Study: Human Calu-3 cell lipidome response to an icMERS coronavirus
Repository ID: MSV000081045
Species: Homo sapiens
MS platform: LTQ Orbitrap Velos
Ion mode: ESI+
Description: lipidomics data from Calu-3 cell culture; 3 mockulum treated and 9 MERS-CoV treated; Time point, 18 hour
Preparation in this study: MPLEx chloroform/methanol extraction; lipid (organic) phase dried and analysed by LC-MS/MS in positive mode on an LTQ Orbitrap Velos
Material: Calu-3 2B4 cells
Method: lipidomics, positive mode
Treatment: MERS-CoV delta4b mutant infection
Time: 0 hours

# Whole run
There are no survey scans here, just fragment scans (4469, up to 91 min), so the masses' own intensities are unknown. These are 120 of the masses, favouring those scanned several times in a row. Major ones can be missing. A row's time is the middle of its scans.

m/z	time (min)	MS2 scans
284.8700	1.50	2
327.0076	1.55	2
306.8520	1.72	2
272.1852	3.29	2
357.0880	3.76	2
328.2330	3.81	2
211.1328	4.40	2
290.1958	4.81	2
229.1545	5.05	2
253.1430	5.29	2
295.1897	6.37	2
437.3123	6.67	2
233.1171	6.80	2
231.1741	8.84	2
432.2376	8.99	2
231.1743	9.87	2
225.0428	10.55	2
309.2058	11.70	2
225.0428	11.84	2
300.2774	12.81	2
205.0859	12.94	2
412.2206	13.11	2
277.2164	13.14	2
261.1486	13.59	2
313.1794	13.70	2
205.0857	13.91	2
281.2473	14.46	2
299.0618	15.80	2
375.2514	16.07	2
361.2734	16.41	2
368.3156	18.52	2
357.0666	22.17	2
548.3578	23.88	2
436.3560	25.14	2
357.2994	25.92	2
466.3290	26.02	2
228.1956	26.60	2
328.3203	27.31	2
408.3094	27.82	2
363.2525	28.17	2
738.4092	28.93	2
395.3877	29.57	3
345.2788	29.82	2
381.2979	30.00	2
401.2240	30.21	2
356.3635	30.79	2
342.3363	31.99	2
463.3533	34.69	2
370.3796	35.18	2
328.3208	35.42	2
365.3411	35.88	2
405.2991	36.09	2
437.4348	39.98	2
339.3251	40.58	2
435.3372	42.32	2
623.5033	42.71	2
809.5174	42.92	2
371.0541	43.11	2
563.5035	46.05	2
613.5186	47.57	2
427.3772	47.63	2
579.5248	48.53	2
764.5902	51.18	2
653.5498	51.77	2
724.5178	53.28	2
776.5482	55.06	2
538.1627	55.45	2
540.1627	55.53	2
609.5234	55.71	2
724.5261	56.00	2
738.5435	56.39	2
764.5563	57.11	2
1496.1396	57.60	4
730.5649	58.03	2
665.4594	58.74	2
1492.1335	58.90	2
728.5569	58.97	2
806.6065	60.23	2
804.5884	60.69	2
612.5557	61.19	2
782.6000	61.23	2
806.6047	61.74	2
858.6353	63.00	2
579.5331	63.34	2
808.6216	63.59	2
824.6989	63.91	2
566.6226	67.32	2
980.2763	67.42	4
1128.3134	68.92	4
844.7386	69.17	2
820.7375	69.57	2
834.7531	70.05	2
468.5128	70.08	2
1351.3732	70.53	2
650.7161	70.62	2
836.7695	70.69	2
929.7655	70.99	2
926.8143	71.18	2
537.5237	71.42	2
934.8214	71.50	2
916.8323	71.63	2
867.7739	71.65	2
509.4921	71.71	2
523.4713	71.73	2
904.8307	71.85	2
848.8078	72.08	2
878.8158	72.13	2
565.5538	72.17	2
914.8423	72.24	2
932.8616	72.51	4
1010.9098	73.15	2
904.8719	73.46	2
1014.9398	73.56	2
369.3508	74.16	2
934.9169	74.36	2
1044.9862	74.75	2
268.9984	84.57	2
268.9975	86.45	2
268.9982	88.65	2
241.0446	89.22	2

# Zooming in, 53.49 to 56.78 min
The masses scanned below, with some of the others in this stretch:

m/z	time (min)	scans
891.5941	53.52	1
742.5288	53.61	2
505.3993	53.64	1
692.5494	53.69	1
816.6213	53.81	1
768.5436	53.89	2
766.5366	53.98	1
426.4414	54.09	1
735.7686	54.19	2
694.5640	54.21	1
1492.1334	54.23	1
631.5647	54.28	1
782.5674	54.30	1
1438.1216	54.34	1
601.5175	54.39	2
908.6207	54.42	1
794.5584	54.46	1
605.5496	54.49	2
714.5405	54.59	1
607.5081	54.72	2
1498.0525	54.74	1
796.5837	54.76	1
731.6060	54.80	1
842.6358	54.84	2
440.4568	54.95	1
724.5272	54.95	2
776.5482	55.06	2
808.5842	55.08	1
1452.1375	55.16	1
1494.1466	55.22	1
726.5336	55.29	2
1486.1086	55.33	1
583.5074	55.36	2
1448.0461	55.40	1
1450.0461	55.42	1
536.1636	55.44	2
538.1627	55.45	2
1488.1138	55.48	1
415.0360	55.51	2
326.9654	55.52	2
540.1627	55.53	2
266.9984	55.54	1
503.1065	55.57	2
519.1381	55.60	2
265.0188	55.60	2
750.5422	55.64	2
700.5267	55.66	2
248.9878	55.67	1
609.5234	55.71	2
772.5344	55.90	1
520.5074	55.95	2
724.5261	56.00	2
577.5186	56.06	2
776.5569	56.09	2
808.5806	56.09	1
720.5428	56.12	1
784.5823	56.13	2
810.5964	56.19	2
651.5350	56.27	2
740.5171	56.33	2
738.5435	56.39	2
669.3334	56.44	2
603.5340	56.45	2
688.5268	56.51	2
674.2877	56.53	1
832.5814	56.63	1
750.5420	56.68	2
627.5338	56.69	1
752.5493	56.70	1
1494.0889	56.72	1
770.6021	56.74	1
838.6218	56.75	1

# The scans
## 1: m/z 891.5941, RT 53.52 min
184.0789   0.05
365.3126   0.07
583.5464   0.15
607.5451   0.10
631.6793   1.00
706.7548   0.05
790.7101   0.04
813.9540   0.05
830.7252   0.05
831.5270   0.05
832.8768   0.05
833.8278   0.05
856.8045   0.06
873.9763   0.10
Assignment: Ion formula probably C47H88O13P+. This ion alone may not settle the call.

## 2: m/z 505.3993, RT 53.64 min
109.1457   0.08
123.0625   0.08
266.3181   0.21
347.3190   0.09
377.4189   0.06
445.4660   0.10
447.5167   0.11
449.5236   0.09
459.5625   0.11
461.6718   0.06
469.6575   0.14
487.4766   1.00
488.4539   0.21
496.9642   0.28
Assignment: Ion formula probably C30H53N2O4+. A better scan would help confirm this.

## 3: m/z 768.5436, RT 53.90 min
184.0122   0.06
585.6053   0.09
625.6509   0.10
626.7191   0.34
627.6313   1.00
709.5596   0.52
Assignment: Composition C43H77NO8P+; not identified further. The selected precursor is its M+2 isotope peak.

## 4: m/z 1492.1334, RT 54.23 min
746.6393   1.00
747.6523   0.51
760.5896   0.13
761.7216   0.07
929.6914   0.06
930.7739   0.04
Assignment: Ion formula probably C82H161N2O16P2+. This ion alone may not settle the call. Some main peaks are unassigned, so the spectrum may be mixed.

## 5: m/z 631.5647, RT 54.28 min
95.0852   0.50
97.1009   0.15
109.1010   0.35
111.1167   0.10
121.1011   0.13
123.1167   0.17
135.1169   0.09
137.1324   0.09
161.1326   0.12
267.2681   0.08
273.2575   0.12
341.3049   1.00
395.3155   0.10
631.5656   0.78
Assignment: C41H75O4+; most likely C41H76O5 as [M+H-H2O]+. No structure assigned. (p = 0.91). Likely class: Glycerolipids.
Assigned peaks: 95.0852 C7H11+ | 97.1009 C7H13+ | 109.1010 C8H13+ | 111.1167 C8H15+ | 121.1011 C9H13+ | 123.1167 C9H15+ | 135.1169 C10H15+ | 137.1324 C10H17+ | 161.1326 C12H17+ | 267.2681 C18H35O+ | 273.2575 C20H33+ | 341.3049 C21H41O3+ | 395.3155 C24H43O4+ | 631.5656 precursor

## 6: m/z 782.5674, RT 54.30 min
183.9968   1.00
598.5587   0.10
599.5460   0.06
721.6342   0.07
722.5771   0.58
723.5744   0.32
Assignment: Ion formula probably C44H81NO8P+. A better scan would help confirm this. Some main peaks are unassigned, so the spectrum may be mixed.

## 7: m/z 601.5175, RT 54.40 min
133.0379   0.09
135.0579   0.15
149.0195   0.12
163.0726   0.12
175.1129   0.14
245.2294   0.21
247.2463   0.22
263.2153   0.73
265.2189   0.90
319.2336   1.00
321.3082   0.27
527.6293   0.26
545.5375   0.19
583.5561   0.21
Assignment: Ion formula probably C39H69O4+. A better scan would help confirm this. Some main peaks are unassigned, so the spectrum may be mixed.

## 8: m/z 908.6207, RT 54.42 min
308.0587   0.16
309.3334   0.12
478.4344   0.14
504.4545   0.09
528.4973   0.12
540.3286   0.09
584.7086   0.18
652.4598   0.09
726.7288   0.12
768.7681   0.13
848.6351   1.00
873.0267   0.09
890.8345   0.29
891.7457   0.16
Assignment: Ion formula probably C47H91NO13P+. A better scan would help confirm this.

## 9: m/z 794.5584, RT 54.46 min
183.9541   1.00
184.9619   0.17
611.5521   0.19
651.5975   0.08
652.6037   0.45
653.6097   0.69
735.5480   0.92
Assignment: Ion formula probably C45H79NO8P+. The selected precursor is its M+2 isotope peak.

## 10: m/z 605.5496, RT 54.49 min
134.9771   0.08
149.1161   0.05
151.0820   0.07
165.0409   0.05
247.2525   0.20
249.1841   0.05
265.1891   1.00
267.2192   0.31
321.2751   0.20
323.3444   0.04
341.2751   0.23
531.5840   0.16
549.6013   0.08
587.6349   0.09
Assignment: Composition C39H73O4+; not identified further. A better scan would help confirm this. Some main peaks are unassigned, so the spectrum may be mixed.

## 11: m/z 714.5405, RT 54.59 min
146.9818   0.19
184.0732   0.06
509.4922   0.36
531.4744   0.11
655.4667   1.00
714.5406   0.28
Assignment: Probably PC O-30:0, C38H78NO7P, as [M+Na]+. (p = 0.89).
Assigned peaks: 146.9818 C2H5NaO4P+ | 509.4922 C33H65O3+ | 531.4744 C33H64NaO3+ loss of C5H14NO4P | 655.4667 C35H69NaO7P+ loss of C3H9N | 714.5406 precursor

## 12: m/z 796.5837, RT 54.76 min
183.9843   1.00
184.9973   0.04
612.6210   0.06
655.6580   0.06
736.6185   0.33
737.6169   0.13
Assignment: Ion formula probably C45H83NO8P+. Some main peaks are unassigned, so the spectrum may be mixed.

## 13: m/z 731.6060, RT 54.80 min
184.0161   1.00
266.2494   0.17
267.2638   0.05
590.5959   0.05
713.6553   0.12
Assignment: Composition C41H84N2O6P+; not identified further. A better scan would help confirm this. (p = 0.91).
Assigned peaks: 184.0161 C7H7NO3P+

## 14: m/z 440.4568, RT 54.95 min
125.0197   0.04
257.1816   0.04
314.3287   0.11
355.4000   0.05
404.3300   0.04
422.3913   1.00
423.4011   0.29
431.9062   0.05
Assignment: Ion formula probably C27H58N3O+. A better scan would help confirm this. Some main peaks are unassigned, so the spectrum may be mixed.

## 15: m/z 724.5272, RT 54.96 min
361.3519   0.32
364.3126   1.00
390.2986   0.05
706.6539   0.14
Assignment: Composition C41H75NO7P+; not identified further. A better scan would help confirm this. (p = 0.98).
Assigned peaks: 390.2986 C24H40NO3+

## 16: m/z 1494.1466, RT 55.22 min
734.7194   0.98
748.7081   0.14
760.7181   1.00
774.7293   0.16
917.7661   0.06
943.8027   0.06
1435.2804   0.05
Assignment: Ion formula probably C80H164N2NaO16P2+. This ion alone may not settle the call. Some main peaks are unassigned, so the spectrum may be mixed.

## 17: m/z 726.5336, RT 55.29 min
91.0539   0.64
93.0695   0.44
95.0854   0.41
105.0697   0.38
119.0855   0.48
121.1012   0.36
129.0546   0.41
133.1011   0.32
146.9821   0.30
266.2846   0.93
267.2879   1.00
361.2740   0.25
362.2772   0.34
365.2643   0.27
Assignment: Ion formula probably C41H75NO7P+. The selected precursor is its M+2 isotope peak. (p = 0.76)

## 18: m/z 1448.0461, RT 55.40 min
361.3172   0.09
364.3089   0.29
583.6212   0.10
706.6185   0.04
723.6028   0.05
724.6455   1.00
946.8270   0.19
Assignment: Ion formula probably C82H149N2O14P2+. This ion alone may not settle the call. Some main peaks are unassigned, so the spectrum may be mixed.

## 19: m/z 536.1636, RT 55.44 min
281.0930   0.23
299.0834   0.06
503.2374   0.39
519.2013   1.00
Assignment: Reads as siloxane background ion. A better scan would help confirm this. (p = 0.93)

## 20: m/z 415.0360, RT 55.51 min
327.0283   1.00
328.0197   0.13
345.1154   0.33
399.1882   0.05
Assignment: Reads as inorganic or metal-containing ion. A better scan would help confirm this. (p = 0.78)

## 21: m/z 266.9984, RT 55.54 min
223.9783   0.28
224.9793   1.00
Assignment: Reads as inorganic or metal-containing ion. A better scan would help confirm this. (p = 0.78)

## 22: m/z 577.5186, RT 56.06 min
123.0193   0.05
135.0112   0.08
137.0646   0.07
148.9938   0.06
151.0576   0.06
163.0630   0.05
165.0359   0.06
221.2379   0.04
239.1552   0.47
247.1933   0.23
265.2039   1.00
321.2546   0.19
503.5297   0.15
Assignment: Composition C37H69O4+; not identified further. A better scan would help confirm this. Some main peaks are unassigned, so the spectrum may be mixed.

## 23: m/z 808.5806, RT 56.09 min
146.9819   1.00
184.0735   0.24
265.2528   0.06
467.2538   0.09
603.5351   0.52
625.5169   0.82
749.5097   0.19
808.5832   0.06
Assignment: Tentatively the lipid PC 36:2 (C44H84NO8P, [M+Na]+). A better scan would help confirm this. (p = 0.62).
Assigned peaks: 146.9819 C2H5NaO4P+ | 265.2528 C18H33O+ | 467.2538 C23H41NaO6P+ | 603.5351 C39H71O4+ | 749.5097 C41H75NaO8P+ loss of C3H9N | 808.5832 precursor

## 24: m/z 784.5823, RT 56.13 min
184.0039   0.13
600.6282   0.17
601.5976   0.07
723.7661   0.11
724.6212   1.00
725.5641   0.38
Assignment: Ion formula probably C44H83NO8P+. A better scan would help confirm this. Some main peaks are unassigned, so the spectrum may be mixed.

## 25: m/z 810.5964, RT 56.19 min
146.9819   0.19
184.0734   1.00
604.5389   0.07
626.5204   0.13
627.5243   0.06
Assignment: C46H85NO8P+; most likely C46H84NO8P as [M+H]+. No structure assigned. (p = 0.99).
Assigned peaks: 184.0734 C5H15NO4P+

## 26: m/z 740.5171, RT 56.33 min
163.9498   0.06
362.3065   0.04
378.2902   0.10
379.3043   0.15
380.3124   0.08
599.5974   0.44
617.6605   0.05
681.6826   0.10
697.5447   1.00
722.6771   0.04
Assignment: Composition C39H76NNaO8P+; not identified further. A better scan would help confirm this.

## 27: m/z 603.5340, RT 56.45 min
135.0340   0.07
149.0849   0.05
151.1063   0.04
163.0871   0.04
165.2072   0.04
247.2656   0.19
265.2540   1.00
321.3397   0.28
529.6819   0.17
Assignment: Composition C39H71O4+; not identified further. A better scan would help confirm this.

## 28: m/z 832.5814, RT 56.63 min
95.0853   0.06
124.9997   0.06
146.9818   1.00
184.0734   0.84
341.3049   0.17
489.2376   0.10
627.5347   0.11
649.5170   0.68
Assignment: C46H84NNaO8P+; most likely C46H84NO8P as [M+Na]+. No structure assigned. (p = 0.73). Likely class: Glycerophospholipids.
Assigned peaks: 95.0853 C7H11+ | 146.9818 C2H5NaO4P+ | 341.3049 C21H41O3+ | 489.2376 C25H39NaO6P+

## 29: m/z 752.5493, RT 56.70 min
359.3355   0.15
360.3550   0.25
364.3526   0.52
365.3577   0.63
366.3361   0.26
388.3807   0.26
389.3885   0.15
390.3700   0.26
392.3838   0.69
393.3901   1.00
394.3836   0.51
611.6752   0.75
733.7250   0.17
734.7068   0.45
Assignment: Composition C43H77NO7P+; not identified further. The selected precursor is its M+2 isotope peak.

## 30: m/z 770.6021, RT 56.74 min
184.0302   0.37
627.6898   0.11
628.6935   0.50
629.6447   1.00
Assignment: Ion formula probably C44H85NO7P+.

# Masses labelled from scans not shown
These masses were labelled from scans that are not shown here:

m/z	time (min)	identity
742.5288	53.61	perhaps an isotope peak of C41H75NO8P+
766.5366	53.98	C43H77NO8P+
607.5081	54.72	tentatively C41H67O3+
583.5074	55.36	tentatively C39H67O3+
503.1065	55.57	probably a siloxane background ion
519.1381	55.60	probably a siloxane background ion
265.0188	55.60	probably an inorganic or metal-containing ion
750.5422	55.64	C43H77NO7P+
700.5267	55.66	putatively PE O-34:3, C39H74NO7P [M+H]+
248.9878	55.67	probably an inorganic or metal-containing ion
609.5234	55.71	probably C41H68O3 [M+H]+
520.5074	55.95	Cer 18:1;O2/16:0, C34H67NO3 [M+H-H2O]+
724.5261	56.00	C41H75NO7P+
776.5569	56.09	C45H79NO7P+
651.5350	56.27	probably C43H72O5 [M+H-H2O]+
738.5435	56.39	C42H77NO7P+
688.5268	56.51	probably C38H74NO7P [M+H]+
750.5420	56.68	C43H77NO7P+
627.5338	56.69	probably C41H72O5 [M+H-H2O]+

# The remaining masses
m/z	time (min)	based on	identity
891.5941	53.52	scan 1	tentatively C47H88O13P+
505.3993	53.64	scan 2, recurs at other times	tentatively C30H53N2O4+ (perhaps background, or a peak's tail)
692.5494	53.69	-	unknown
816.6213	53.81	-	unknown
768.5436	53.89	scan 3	perhaps an isotope peak of C43H77NO8P+
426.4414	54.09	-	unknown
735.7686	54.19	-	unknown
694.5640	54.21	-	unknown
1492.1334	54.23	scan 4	tentatively C82H161N2O16P2+ (the spectrum may be mixed)
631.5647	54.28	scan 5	probably C41H76O5 [M+H-H2O]+
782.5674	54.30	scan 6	tentatively C44H81NO8P+ (the spectrum may be mixed)
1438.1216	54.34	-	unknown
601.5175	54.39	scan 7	tentatively C39H69O4+ (the spectrum may be mixed)
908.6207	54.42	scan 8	tentatively C47H91NO13P+
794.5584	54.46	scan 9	perhaps an isotope peak of C45H79NO8P+
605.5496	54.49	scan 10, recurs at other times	probably C39H73O4+ (the spectrum may be mixed) (perhaps background, or a peak's tail)
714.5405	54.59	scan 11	likely PC O-30:0, C38H78NO7P [M+Na]+
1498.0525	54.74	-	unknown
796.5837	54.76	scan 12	tentatively C45H83NO8P+ (the spectrum may be mixed)
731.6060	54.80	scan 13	probably C41H84N2O6P+
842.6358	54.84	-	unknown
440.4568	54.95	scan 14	tentatively C27H58N3O+ (the spectrum may be mixed)
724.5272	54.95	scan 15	probably C41H75NO7P+
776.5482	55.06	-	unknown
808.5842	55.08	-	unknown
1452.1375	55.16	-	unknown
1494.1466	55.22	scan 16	tentatively C80H164N2NaO16P2+ (the spectrum may be mixed)
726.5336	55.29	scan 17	perhaps an isotope peak of C41H75NO7P+
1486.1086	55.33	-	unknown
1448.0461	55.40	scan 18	tentatively C82H149N2O14P2+ (the spectrum may be mixed)
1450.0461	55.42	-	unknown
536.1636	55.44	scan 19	probably a siloxane background ion
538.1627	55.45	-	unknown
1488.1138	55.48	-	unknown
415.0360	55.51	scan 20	probably an inorganic or metal-containing ion
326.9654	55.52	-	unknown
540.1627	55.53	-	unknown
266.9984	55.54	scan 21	probably an inorganic or metal-containing ion
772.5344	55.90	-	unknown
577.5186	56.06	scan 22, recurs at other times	probably C37H69O4+ (the spectrum may be mixed) (perhaps background, or a peak's tail)
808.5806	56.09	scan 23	tentatively PC 36:2, C44H84NO8P [M+Na]+
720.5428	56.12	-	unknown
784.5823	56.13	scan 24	tentatively C44H83NO8P+ (the spectrum may be mixed)
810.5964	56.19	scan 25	probably C46H84NO8P [M+H]+
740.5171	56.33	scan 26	probably C39H76NNaO8P+
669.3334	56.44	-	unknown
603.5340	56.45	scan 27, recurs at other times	probably C39H71O4+ (perhaps background, or a peak's tail)
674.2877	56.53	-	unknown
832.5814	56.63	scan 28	probably C46H84NO8P [M+Na]+
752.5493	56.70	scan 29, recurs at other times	perhaps an isotope peak of C43H77NO7P+ (perhaps background, or a peak's tail)
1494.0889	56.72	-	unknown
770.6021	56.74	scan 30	tentatively C44H85NO7P+
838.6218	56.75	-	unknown